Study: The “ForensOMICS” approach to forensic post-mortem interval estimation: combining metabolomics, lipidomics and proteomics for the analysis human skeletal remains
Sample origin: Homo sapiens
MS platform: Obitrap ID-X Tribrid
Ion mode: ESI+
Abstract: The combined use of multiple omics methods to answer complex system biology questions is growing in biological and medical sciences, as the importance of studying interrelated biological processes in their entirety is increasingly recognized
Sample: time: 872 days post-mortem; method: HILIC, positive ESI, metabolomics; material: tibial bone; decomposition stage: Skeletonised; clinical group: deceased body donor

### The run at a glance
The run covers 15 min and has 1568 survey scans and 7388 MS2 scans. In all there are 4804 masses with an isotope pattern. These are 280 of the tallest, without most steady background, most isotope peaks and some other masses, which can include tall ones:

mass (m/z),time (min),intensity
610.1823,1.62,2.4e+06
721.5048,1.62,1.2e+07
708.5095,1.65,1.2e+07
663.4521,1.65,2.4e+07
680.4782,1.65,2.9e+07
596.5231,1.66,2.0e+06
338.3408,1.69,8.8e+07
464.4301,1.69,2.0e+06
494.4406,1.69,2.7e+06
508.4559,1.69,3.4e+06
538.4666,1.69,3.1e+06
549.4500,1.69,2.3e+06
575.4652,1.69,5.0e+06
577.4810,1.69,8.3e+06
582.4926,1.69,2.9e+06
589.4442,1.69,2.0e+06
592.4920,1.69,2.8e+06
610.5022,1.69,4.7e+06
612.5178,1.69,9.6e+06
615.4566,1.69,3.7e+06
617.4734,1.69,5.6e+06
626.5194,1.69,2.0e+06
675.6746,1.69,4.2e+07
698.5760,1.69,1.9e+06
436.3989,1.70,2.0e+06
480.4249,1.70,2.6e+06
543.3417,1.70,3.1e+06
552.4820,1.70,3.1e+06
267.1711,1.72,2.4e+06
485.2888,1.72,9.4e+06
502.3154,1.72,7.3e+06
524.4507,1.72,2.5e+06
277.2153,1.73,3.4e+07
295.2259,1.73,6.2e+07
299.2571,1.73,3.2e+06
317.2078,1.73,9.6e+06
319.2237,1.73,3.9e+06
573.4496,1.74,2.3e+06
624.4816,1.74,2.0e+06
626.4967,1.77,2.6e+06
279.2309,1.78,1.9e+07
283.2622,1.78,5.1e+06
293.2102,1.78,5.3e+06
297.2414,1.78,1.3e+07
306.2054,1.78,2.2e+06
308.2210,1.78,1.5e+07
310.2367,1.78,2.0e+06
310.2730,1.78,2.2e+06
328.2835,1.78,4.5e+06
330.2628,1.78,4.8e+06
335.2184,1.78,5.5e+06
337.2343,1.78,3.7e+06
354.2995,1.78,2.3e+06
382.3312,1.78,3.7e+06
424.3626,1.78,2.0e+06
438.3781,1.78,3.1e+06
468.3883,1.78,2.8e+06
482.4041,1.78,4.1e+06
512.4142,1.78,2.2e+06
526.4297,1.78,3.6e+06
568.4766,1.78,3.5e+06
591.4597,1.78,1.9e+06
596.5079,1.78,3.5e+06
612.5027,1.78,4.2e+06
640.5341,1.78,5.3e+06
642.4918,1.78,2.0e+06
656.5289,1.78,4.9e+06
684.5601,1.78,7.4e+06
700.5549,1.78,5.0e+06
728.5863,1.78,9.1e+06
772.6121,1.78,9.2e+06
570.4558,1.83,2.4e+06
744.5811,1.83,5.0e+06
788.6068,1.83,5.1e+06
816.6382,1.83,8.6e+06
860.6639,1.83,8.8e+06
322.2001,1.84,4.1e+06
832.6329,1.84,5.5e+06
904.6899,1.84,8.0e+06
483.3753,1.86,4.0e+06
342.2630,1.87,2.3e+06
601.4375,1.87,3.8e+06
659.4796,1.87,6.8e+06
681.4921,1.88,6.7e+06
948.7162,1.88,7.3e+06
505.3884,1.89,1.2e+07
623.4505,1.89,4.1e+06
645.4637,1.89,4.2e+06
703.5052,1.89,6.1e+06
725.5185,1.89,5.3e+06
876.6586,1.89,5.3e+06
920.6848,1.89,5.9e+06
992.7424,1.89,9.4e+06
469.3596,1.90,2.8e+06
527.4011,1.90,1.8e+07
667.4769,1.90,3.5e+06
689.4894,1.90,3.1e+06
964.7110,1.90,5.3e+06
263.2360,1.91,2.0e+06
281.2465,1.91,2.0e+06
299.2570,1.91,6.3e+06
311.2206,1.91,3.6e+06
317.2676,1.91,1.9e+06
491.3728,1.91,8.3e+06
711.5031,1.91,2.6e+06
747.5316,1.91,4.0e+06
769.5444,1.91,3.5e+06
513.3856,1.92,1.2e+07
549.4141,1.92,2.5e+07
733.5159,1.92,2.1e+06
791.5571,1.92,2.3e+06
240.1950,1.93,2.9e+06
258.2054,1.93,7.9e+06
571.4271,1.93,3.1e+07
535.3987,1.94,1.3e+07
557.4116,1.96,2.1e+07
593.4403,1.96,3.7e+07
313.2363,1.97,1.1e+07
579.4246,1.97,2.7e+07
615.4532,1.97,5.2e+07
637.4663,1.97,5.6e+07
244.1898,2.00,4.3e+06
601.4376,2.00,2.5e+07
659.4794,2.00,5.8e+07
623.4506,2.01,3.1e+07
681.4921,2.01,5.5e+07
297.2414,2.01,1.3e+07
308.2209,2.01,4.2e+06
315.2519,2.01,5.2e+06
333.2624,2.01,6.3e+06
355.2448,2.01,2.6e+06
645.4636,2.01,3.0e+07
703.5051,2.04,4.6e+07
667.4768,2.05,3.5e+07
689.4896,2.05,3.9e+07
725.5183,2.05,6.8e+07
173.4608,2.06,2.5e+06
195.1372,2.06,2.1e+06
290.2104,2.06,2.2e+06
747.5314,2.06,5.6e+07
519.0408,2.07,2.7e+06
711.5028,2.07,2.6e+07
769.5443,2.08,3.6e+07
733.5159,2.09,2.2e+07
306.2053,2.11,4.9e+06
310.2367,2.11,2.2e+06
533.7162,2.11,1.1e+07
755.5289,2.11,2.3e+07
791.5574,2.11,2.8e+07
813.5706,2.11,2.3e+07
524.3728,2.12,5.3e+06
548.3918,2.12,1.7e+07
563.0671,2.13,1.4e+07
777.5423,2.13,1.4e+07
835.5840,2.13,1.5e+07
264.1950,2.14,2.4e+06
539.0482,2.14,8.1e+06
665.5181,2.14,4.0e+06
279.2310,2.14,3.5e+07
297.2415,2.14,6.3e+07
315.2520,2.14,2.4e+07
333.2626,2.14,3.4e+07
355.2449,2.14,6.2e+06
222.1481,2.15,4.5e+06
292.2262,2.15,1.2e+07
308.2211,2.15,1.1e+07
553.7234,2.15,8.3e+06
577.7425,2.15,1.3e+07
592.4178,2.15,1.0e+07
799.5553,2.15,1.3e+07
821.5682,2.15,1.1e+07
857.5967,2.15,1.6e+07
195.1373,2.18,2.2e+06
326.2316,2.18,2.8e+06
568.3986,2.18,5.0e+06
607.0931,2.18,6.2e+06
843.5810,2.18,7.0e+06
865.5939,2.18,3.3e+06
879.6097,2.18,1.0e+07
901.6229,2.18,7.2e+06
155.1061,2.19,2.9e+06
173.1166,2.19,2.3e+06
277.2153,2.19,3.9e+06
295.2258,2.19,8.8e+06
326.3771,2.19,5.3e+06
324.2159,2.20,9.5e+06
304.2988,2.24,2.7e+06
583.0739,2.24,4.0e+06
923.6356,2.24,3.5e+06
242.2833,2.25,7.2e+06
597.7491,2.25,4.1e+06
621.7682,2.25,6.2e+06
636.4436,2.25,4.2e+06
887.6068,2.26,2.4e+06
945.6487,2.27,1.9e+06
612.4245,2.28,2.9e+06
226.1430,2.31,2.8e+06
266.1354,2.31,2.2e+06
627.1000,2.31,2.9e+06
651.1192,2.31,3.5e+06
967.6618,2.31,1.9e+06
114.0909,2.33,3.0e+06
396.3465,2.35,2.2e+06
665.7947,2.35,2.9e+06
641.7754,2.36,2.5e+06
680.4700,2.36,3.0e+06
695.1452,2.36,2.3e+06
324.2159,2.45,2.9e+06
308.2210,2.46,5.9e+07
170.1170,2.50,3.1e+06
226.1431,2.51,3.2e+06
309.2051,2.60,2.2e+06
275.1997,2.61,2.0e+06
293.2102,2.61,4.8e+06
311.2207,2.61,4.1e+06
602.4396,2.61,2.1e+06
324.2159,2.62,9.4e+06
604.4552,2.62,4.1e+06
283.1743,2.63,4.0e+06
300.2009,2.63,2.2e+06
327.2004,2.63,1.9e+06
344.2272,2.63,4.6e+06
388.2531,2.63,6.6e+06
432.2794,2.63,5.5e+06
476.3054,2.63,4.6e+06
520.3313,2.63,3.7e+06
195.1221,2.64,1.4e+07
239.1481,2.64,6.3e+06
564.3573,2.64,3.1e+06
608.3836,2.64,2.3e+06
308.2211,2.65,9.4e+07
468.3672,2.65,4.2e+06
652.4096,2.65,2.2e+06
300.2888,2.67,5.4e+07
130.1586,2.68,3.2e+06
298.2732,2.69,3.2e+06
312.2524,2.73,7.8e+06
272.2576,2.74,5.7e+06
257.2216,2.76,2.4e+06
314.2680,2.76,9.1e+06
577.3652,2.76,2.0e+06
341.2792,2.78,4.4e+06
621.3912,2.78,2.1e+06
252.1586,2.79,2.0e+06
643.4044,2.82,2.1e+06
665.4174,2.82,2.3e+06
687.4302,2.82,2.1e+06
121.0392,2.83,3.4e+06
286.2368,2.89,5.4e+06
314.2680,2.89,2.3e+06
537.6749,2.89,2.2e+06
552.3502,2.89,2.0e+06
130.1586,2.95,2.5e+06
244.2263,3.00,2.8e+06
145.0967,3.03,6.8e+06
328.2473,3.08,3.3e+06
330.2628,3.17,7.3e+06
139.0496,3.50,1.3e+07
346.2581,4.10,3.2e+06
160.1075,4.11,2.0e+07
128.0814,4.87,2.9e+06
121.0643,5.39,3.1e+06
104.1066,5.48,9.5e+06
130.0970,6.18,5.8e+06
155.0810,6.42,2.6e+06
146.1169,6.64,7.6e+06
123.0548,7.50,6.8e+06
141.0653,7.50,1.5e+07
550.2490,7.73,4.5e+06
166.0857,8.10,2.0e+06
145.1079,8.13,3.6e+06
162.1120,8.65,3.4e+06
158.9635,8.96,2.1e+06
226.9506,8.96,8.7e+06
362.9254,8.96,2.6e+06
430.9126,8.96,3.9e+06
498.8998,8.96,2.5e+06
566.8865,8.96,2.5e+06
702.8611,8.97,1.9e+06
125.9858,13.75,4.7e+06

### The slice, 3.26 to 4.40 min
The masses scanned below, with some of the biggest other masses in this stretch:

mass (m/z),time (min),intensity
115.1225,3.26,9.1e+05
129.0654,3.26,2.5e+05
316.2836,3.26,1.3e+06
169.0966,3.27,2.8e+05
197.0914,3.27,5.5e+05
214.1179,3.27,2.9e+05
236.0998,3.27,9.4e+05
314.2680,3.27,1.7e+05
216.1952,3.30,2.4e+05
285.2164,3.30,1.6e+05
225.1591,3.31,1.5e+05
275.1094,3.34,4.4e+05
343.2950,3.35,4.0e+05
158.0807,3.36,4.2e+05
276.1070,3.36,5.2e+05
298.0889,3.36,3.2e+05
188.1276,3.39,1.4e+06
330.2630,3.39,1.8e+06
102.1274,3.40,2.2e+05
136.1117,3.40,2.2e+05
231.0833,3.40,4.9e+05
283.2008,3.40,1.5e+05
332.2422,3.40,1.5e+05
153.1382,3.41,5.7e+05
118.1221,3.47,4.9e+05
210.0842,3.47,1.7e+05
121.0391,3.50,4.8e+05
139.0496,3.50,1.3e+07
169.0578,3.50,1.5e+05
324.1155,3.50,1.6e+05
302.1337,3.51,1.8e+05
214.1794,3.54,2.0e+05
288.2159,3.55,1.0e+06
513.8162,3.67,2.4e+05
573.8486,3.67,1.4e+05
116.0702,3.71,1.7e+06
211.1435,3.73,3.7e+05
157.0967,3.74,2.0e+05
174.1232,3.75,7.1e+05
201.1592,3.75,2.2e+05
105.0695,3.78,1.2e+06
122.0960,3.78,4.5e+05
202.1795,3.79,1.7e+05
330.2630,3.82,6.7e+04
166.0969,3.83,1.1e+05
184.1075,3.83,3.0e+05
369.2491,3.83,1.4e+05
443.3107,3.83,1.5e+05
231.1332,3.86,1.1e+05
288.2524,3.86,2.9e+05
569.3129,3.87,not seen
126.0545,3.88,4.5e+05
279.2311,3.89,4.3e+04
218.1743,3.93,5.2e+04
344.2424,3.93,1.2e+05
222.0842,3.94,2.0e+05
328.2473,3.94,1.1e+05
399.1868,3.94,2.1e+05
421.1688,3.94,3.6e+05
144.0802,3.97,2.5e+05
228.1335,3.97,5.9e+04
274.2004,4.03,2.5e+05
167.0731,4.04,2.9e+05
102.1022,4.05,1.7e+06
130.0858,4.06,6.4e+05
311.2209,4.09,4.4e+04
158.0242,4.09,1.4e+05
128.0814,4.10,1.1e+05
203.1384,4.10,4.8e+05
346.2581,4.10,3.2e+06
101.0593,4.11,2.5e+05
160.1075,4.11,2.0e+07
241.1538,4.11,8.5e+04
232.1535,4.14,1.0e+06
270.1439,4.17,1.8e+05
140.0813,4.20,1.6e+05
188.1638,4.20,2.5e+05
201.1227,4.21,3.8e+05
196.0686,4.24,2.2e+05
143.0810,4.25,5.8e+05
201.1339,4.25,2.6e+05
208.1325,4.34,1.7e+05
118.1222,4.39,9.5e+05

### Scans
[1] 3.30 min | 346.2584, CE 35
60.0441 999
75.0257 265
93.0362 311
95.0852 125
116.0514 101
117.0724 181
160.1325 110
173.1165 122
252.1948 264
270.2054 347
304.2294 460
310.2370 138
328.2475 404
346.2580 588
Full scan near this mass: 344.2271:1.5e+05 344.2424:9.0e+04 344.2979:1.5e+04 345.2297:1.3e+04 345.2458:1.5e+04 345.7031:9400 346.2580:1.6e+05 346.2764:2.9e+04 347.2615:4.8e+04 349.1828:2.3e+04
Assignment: C18H36NO5+; most likely C18H35NO5 as [M+H]+. No structure assigned.
Peak assignments: 346.2580: precursor | 328.2475: C18H34NO4+ | 310.2370: C18H32NO3+ | 270.2054: C15H28NO3+ | 252.1948: C15H26NO2+ | 173.1165: C9H17O3+ | 160.1325: C8H18NO2+ | 95.0852: C7H11+ | 60.0441: C2H6NO+

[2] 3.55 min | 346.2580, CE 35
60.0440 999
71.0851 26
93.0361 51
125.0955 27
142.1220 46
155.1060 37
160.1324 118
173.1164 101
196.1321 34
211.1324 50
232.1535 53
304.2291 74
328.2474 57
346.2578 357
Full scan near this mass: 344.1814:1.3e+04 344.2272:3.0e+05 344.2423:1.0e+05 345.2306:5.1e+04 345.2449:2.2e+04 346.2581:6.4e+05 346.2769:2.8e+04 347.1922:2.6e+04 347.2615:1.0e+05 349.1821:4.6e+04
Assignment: Best ion formula, uncertain: C18H36NO5+. This scan alone may not settle the call.
Peak assignments: 346.2578: precursor | 328.2474: C18H34NO4+ | 232.1535: C11H22NO4+ | 173.1164: C9H17O3+ | 160.1324: C8H18NO2+ | 142.1220: C8H16NO+ | 60.0440: C2H6NO+

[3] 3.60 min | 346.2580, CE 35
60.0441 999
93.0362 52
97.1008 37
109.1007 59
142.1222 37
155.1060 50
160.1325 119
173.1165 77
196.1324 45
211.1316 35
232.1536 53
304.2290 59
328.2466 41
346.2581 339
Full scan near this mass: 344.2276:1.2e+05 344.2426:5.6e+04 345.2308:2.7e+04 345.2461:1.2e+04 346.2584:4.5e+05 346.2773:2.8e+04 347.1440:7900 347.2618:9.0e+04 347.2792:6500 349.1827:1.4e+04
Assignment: Best ion formula, uncertain: C18H36NO5+. This ion alone may not settle the call.
Peak assignments: 346.2581: precursor | 328.2466: C18H34NO4+ | 232.1536: C11H22NO4+ | 173.1165: C9H17O3+ | 160.1325: C8H18NO2+ | 155.1060: C9H15O2+ | 109.1007: C8H13+ | 60.0441: C2H6NO+

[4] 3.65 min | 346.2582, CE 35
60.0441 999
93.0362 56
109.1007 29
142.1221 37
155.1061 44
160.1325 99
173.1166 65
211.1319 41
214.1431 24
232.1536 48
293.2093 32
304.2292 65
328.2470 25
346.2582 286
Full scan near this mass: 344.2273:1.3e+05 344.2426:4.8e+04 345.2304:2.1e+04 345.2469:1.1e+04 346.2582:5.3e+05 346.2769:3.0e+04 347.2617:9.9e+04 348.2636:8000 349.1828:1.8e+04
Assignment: Best formula C18H35NO5 as [M+H]+; not identified further.
Peak assignments: 346.2582: precursor | 232.1536: C11H22NO4+ | 173.1166: C9H17O3+ | 160.1325: C8H18NO2+ | 155.1061: C9H15O2+ | 60.0441: C2H6NO+

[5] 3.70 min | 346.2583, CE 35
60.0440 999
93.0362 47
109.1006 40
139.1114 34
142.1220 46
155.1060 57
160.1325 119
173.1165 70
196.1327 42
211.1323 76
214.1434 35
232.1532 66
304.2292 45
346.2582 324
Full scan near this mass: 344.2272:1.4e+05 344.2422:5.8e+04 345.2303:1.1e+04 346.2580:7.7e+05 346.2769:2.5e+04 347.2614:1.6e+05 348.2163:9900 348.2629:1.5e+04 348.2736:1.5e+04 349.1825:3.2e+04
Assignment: Formula candidates: C18H36NO5+, score 0.87. Top candidate: [M+H]+ of C18H35NO5. Assuming C18H36NO5+: fragments: 232.1532 C11H22NO4+, 173.1165 C9H17O3+, 160.1325 C8H18NO2+, 155.1060 C9H15O2+, 142.1220 C8H16NO+, 109.1006 C8H13+, 60.0440 C2H6NO+.

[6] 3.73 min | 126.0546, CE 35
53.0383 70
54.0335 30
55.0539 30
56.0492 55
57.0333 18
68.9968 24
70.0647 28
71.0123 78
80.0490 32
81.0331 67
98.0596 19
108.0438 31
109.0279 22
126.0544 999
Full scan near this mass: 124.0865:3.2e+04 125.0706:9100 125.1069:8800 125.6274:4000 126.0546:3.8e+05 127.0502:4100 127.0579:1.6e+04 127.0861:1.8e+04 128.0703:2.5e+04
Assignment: Composition C6H8NO2+; not identified further.
Peak assignments: 126.0544: precursor | 109.0279: C6H5O2+ | 108.0438: C6H6NO+ | 98.0596: C5H8NO+ | 81.0331: C5H5O+ | 80.0490: C5H6N+ | 71.0123: C3H3O2+ | 70.0647: C4H8N+ | 68.9968: C3HO2+ | 57.0333: C3H5O+ | 56.0492: C3H6N+ | 55.0539: C4H7+ | 54.0335: C3H4N+ | 53.0383: C4H5+

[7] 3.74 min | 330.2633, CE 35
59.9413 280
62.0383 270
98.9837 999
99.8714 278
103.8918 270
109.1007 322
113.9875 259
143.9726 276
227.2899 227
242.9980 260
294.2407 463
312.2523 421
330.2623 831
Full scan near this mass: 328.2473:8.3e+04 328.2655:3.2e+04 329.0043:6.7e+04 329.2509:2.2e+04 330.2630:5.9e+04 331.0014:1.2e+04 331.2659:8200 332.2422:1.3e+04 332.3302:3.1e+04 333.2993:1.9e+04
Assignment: Best ion formula, uncertain: C18H36NO4+. This scan alone may not settle the call. Much of the strong signal is not assigned to this ion.

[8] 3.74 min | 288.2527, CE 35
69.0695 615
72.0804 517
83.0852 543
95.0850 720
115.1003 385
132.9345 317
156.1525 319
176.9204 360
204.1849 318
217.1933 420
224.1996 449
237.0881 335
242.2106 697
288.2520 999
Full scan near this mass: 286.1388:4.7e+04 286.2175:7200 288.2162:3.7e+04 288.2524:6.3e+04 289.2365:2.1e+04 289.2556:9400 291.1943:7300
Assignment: Best ion formula, uncertain: C16H34NO3+.
Peak assignments: 288.2520: precursor | 242.2106: C14H28NO2+ | 224.1996: C14H26NO+ | 217.1933: C16H25+ | 95.0850: C7H11+ | 83.0852: C6H11+ | 72.0804: C4H10N+ | 69.0695: C5H9+

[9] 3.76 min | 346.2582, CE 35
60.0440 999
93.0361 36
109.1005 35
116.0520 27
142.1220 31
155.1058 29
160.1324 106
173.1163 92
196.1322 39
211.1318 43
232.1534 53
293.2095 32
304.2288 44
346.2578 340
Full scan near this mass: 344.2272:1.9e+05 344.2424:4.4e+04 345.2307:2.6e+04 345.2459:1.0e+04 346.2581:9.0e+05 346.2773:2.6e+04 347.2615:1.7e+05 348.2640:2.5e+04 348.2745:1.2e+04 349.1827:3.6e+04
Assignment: Best ion formula, uncertain: C18H36NO5+. This ion alone may not settle the call.
Peak assignments: 346.2578: precursor | 232.1534: C11H22NO4+ | 173.1163: C9H17O3+ | 160.1324: C8H18NO2+ | 60.0440: C2H6NO+

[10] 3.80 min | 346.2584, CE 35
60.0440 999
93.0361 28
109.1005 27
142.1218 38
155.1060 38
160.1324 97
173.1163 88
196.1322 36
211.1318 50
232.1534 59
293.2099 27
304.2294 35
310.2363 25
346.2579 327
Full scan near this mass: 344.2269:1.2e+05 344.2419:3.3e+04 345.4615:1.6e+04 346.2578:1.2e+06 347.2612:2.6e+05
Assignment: Formula candidates: C18H36NO5+, score 0.85. Top candidate: [M+H]+ of C18H35NO5. Assuming C18H36NO5+: fragment formulas: 232.1534 C11H22NO4+, 173.1163 C9H17O3+, 160.1324 C8H18NO2+, 60.0440 C2H6NO+.

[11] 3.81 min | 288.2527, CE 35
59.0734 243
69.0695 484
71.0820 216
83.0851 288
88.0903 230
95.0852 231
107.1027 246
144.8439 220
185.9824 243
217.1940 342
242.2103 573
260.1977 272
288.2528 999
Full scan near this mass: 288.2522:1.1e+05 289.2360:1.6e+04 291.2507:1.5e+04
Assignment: Best ion formula, uncertain: C16H34NO3+.
Peak assignments: 288.2528: precursor | 242.2103: C14H28NO2+ | 217.1940: C16H25+ | 95.0852: C7H11+ | 83.0851: C6H11+ | 69.0695: C5H9+

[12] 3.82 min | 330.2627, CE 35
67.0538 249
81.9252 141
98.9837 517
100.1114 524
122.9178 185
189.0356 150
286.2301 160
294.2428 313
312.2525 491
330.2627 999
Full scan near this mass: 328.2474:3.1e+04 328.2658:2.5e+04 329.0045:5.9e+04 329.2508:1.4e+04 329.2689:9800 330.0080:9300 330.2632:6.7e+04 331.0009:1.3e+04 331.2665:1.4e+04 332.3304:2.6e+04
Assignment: Best ion formula, uncertain: C18H36NO4+. This scan alone may not settle the call.

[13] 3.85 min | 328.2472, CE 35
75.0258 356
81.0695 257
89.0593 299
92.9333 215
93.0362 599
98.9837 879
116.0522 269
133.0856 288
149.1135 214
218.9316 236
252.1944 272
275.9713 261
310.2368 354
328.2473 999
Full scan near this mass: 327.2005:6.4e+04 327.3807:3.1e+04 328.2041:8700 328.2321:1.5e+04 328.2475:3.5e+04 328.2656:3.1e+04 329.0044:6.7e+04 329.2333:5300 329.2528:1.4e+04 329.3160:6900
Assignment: Best ion formula, uncertain: C18H34NO4+. This scan alone may not settle the call. Much of the strong signal is not assigned to this ion. The spectrum may be mixed.

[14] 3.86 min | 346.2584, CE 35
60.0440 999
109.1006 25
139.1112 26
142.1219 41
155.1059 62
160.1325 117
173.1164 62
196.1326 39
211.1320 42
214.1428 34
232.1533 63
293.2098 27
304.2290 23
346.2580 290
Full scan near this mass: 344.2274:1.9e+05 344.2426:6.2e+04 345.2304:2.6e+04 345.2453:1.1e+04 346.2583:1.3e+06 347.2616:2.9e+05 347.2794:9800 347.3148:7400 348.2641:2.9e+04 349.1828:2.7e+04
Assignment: Formula candidates: C18H36NO5+, score 0.88. Top candidate: [M+H]+ of C18H35NO5. Assuming C18H36NO5+: assigned product ions: 232.1533 C11H22NO4+, 173.1164 C9H17O3+, 160.1325 C8H18NO2+, 155.1059 C9H15O2+, 142.1219 C8H16NO+, 60.0440 C2H6NO+.

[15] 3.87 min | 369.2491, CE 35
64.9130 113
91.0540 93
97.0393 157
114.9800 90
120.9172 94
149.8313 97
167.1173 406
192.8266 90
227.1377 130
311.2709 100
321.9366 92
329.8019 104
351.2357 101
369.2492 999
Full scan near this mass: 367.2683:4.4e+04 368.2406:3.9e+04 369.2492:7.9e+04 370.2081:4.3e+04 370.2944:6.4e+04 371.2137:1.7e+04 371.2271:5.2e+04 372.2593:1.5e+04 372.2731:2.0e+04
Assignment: Formula candidates: C18H33N4O4+, score 0.29; C16H38N2O5P+, score 0.11.

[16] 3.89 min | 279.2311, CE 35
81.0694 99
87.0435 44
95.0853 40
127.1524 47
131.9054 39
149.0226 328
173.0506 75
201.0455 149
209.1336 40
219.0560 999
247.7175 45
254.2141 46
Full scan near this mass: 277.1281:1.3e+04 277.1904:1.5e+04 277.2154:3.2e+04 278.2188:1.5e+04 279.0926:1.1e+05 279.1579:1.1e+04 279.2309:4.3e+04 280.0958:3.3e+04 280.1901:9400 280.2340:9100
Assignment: Composition C18H31O2+; not identified further. This scan alone may not settle the call. Much of the strong signal is not assigned to this ion. The spectrum may be mixed.

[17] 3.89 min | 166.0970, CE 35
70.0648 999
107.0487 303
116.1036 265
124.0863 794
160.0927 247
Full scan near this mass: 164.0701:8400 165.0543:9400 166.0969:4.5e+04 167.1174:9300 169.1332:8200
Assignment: C8H12N3O+; most likely C8H11N3O as [M+H]+. No structure assigned.
Peak assignments: 124.0863: C6H10N3+ | 107.0487: C7H7O+ | 70.0648: C4H8N+

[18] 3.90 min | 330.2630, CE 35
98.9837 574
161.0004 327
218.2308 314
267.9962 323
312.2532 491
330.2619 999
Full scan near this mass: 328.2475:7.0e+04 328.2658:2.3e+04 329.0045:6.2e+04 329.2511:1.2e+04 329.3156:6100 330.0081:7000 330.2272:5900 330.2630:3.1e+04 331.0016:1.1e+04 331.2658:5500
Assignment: Best ion formula, uncertain: C18H36NO4+.

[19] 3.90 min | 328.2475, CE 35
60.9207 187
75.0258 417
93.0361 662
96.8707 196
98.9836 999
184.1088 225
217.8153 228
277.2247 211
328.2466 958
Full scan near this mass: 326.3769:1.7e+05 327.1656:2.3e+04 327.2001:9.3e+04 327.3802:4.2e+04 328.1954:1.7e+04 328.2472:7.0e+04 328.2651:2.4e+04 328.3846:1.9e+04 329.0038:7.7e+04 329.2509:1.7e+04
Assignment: Best ion formula, uncertain: C18H34NO4+. This scan alone may not settle the call. Much of the strong signal is not assigned to this ion.

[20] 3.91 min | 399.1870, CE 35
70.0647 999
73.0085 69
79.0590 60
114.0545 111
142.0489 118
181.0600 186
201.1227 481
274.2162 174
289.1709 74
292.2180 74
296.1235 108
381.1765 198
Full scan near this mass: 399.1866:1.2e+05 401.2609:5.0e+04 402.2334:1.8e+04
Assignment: C17H27N4O7+; most likely C17H26N4O7 as [M+H]+. No structure assigned. Likely class: Polypeptides. This scan alone may not settle the call.
Peak assignments: 201.1227: C9H17N2O3+ | 181.0600: C8H9N2O3+ | 142.0489: C6H8NO3+ | 114.0545: C5H8NO2+ | 70.0647: C4H8N+

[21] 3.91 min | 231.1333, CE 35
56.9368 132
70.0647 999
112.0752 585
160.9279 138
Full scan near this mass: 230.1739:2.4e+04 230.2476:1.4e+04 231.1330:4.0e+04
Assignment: Best ion formula, uncertain: C10H19N2O4+. Likely class: Carboxylic acids and derivatives.
Chance of each structure for C10H18N2O4 [M+H]+: 1-acetyl-N-(2-hydroxypropoxy)pyrrolidine-2-carboxamide, CC(=O)N1CCCC1C(=O)NOCC(C)O, p=0.14 | not listed, p=0.86
Peak assignments: 112.0752: C6H10NO+ | 70.0647: C4H8N+

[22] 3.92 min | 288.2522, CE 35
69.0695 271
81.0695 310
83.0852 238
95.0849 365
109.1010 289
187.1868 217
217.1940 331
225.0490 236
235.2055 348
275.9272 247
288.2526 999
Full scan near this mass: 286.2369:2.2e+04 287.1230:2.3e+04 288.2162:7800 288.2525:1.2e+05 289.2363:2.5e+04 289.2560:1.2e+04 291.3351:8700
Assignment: Best ion formula, uncertain: C16H34NO3+.
Peak assignments: 288.2526: precursor | 235.2055: C16H27O+ | 217.1940: C16H25+ | 109.1010: C8H13+ | 95.0849: C7H11+ | 83.0852: C6H11+ | 81.0695: C6H9+ | 69.0695: C5H9+

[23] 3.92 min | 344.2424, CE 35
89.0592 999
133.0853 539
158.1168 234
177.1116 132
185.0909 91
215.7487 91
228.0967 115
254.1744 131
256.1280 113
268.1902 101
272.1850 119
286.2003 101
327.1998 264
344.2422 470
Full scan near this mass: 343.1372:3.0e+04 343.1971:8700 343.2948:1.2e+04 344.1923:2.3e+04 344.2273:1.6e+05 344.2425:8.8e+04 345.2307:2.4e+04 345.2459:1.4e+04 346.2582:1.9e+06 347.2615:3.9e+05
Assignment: Best ion formula, uncertain: C18H34NO5+. This spectrum alone may not be enough to confirm it. The spectrum may be mixed.
Peak assignments: 344.2422: precursor | 286.2003: C15H28NO4+ | 272.1850: C14H26NO4+ | 268.1902: C15H26NO3+ | 254.1744: C14H24NO3+ | 158.1168: C8H16NO2+

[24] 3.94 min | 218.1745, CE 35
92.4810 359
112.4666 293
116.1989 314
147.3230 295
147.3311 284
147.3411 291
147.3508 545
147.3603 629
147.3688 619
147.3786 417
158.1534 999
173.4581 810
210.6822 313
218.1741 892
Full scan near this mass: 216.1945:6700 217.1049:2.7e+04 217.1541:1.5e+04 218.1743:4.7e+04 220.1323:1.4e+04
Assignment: Composition C11H24NO3+; not identified further. This scan alone may not settle the call. Much of the strong signal is not assigned to this ion.

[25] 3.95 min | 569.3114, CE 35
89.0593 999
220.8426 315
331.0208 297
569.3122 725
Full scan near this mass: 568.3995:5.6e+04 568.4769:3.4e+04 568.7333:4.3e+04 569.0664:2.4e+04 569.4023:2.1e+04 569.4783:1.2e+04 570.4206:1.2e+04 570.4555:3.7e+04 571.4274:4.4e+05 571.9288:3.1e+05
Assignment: [M+Na]+ of C24H50O13, probably dodecaethylene glycol, OCCOCCOCCOCCOCCOCCOCCOCCOCCOCCOCCOCCO. This scan alone may not settle the call.
Chance of each structure for C24H50O13 [M+Na]+: dodecaethylene glycol, OCCOCCOCCOCCOCCOCCOCCOCCOCCOCCOCCOCCO, p=0.79 | not listed, p=0.21
Peak assignments: 569.3122: precursor | 89.0593: C4H9O2+ (piece *CCOCCO)

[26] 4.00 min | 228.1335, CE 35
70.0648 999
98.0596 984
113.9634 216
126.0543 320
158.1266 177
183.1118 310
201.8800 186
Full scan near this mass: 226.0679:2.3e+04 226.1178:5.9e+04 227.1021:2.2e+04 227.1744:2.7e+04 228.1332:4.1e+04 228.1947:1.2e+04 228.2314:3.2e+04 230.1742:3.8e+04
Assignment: Best ion formula, uncertain: C10H18N3O3+. Likely class: Carboxylic acids and derivatives. The spectrum may be mixed.
Chance of each structure for C10H17N3O3 [M+H]+: NC(=O)CCCNC(=O)C1CCCN1C=O (in silico), p=0.11 | not listed, p=0.89
Peak assignments: 183.1118: C9H15N2O2+ | 126.0543: C6H8NO2+ | 98.0596: C5H8NO+ | 70.0648: C4H8N+

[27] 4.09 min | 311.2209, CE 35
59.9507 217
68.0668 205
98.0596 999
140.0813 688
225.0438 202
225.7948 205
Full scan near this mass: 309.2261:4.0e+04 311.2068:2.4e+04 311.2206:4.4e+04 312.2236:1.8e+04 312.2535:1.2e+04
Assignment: Best ion formula, uncertain: C18H31O4+. This scan alone may not settle the call. Much of the strong signal is not assigned to this ion.

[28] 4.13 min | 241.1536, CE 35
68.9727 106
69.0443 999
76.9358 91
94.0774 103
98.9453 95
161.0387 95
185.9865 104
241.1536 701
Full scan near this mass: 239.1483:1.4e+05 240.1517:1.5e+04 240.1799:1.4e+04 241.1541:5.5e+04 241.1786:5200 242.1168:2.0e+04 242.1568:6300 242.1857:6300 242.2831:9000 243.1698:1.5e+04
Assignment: Best ion formula, uncertain: C12H21N2O3+.
Peak assignments: 241.1536: precursor | 69.0443: C3H5N2+

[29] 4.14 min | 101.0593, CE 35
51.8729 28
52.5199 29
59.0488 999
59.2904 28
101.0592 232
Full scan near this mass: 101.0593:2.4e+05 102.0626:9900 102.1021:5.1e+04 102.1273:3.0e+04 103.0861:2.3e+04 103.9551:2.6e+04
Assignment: Composition C5H9O2+; not identified further. This scan alone may not settle the call.
Chance of each structure for C5H8O2 [M+H]+: CCC(=O)C(C)=O, p=0.24 | Allyl acetate, C=CCOC(C)=O, p=0.06 | not listed, p=0.70
Peak assignments: 101.0592: precursor | 59.0488: C3H7O+

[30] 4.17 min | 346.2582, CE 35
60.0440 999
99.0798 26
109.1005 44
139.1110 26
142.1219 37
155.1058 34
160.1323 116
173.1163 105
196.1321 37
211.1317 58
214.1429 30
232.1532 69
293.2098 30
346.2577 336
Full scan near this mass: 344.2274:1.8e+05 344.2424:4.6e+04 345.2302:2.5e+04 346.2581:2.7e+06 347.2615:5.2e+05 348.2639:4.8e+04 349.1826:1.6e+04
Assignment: Level 4: C18H35NO5 | [M+H]+.
Peak assignments: 346.2577: precursor | 232.1532: C11H22NO4+ | 173.1163: C9H17O3+ | 160.1323: C8H18NO2+ | 109.1005: C8H13+ | 60.0440: C2H6NO+

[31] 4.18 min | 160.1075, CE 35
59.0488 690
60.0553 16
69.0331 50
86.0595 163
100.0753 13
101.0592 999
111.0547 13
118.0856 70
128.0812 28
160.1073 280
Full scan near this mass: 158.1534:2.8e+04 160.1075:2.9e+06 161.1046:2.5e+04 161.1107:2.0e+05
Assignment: C6H14N3O2+; most likely C6H13N3O2 as [M+H]+. No structure assigned. Likely class: Carboxylic acids and derivatives.
Chance of each structure for C6H13N3O2 [M+H]+: Guanidinobutyric acid methyl ester, COC(=O)CCCNC(=N)N, p=0.49 | not listed, p=0.51
Peak assignments: 160.1073: precursor | 118.0856: C5H12NO2+ | 101.0592: C5H9O2+ | 86.0595: C4H8NO+ | 69.0331: C4H5O+ | 59.0488: C3H7O+

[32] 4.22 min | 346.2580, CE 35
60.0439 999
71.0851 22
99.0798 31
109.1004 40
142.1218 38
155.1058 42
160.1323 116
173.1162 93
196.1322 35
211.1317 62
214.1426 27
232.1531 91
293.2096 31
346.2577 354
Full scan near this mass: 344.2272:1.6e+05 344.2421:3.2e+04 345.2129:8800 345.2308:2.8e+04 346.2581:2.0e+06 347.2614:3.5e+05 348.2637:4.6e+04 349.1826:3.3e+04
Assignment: Formula C18H35NO5 ([M+H]+), rings plus double bonds: 2. No structure assigned.
Peak assignments: 346.2577: precursor | 232.1531: C11H22NO4+ | 173.1162: C9H17O3+ | 160.1323: C8H18NO2+ | 155.1058: C9H15O2+ | 60.0439: C2H6NO+

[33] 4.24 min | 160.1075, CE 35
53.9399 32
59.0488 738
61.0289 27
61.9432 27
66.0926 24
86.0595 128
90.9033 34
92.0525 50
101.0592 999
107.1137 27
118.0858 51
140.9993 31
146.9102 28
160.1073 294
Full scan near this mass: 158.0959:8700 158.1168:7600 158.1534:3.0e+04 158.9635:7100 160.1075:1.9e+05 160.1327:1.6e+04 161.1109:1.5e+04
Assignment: C6H14N3O2+; most likely C6H13N3O2 as [M+H]+. No structure assigned. Likely class: Carboxylic acids and derivatives.
Chance of each structure for C6H13N3O2 [M+H]+: Guanidinobutyric acid methyl ester, COC(=O)CCCNC(=N)N, p=0.49 | not listed, p=0.51
Peak assignments: 160.1073: precursor | 118.0858: C5H12NO2+ | 101.0592: C5H9O2+ | 86.0595: C4H8NO+ | 59.0488: C3H7O+

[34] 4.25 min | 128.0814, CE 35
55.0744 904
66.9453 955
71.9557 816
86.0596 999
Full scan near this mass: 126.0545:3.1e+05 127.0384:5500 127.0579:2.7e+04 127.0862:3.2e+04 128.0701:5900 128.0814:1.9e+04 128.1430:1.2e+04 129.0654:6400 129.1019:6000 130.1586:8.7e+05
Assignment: C5H10N3O+; most likely C5H9N3O as [M+H]+. No structure assigned. Much of the strong signal is not assigned to this ion.

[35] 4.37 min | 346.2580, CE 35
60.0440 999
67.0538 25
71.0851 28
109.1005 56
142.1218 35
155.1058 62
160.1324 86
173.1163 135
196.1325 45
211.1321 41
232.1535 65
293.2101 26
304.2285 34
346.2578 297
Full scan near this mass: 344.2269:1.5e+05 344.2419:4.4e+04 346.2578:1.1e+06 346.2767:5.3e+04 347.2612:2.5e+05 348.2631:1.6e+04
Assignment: Formula C18H35NO5 ([M+H]+), rings plus double bonds: 2. No structure assigned.
Peak assignments: 346.2578: precursor | 232.1535: C11H22NO4+ | 173.1163: C9H17O3+ | 160.1324: C8H18NO2+ | 155.1058: C9H15O2+ | 109.1005: C8H13+ | 60.0440: C2H6NO+

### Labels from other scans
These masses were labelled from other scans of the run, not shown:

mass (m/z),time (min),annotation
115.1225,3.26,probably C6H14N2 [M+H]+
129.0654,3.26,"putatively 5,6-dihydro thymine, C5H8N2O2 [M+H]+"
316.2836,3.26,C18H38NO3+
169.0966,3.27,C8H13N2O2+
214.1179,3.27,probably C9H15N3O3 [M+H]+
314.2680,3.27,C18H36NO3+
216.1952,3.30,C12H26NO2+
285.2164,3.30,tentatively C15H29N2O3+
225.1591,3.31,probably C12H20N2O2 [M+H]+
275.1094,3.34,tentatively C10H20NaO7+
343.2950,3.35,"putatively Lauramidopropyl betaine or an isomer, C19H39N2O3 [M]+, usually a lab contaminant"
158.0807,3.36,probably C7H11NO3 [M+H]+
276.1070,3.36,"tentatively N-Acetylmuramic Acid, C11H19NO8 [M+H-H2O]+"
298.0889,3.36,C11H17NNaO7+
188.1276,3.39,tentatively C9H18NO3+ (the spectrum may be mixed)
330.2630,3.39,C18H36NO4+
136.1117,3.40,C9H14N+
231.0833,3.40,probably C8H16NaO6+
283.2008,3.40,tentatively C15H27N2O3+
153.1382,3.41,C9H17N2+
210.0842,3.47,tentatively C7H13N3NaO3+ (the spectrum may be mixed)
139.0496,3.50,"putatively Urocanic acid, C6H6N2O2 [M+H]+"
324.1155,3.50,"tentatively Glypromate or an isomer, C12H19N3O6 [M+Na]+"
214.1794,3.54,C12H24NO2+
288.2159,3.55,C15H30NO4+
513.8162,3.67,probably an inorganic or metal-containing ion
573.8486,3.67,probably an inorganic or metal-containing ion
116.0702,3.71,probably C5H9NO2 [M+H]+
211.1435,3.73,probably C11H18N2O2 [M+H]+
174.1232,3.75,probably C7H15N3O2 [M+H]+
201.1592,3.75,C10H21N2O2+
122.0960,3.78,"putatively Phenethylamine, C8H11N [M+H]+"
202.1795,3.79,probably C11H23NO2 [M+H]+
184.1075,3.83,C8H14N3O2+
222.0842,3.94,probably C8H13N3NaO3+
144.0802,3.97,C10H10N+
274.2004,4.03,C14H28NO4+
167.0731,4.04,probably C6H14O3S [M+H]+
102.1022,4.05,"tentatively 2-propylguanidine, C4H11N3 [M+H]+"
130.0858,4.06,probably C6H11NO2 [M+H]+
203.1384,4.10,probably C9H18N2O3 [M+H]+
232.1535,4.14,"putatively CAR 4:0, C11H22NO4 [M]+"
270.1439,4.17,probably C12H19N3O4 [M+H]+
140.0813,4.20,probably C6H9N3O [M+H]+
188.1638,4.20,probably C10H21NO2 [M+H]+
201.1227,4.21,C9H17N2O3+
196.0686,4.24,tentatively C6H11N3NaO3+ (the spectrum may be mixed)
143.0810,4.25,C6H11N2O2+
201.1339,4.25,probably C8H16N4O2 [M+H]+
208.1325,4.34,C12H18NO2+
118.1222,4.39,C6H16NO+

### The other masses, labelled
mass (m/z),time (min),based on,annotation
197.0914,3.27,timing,probably [M+H-NH3]+ of the molecule that gives 214.1179 (C9H15N3O3)
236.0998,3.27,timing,probably [M+Na]+ of the molecule that gives 214.1179 (C9H15N3O3)
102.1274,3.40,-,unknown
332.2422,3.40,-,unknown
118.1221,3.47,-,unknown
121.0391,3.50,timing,probably [M+H-H2O]+ of the molecule that gives 139.0496 (putatively Urocanic acid)
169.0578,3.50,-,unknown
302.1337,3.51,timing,probably [M+H]+ of the molecule that gives 324.1155 (tentatively Glypromate or an isomer)
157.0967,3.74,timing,probably [M+H-NH3]+ of the molecule that gives 174.1232 (C7H15N3O2)
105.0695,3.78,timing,probably [M+H-NH3]+ of the molecule that gives 122.0960 (putatively Phenethylamine)
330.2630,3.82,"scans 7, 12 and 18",tentatively C18H36NO4+ (the spectrum may be mixed)
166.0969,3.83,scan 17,probably C8H11N3O [M+H]+
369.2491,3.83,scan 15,unknown
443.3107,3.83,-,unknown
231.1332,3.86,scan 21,tentatively C10H19N2O4+
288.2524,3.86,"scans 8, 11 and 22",tentatively C16H34NO3+
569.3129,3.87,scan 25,"likely dodecaethylene glycol, C24H50O13 [M+Na]+, usually a lab contaminant (not in the survey scan, so doubtful)"
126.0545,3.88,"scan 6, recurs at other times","C6H8NO2+ (perhaps background, or a peak's tail)"
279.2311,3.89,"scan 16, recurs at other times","probably C18H31O2+ (the spectrum may be mixed) (perhaps background, or a peak's tail)"
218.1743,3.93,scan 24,probably C11H24NO3+ (the spectrum may be mixed)
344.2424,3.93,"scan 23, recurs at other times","tentatively C18H34NO5+ (the spectrum may be mixed) (perhaps background, or a peak's tail)"
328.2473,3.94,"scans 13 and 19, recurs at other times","tentatively C18H34NO4+ (the spectrum may be mixed) (perhaps background, or a peak's tail)"
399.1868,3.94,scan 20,probably C17H26N4O7 [M+H]+
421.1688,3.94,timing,probably [M+Na]+ of the molecule that gives 399.1868 (C17H26N4O7)
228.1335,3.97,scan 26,tentatively C10H18N3O3+ (the spectrum may be mixed)
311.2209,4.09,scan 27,tentatively C18H31O4+ (the spectrum may be mixed)
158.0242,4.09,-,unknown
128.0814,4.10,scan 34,probably C5H9N3O [M+H]+ (the spectrum may be mixed)
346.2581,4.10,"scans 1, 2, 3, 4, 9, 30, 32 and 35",probably C18H35NO5 [M+H]+
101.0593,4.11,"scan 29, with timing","C5H9O2+, probably an in-source fragment of the molecule that gives 160.1075 (C6H13N3O2)"
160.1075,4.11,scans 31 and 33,probably C6H13N3O2 [M+H]+
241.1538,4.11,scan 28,tentatively C12H21N2O3+

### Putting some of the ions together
- At 3.27 min, 3 masses probably come from one molecule, C9H15N3O3: 214.1179 [M+H]+, 236.0998 [M+Na]+ and 197.0914 [M+H-NH3]+.
- At 3.50 min, 2 masses probably come from one molecule, putatively Urocanic acid (C6H6N2O2): 139.0496 [M+H]+ and 121.0391 [M+H-H2O]+.
- At 3.50 min, 2 masses probably come from one molecule, tentatively Glypromate or an isomer (C12H19N3O6): 324.1155 [M+Na]+ and 302.1337 [M+H]+.
- At 3.75 min, 2 masses probably come from one molecule, C7H15N3O2: 174.1232 [M+H]+ and 157.0967 [M+H-NH3]+.
- At 3.78 min, 2 masses probably come from one molecule, putatively Phenethylamine (C8H11N): 122.0960 [M+H]+ and 105.0695 [M+H-NH3]+.
- At 3.94 min, 2 masses probably come from one molecule, C17H26N4O7: 399.1868 [M+H]+ and 421.1688 [M+Na]+.
- At 4.11 min, 2 masses probably come from one molecule, C6H13N3O2: 160.1075 [M+H]+ and 101.0593 fragment.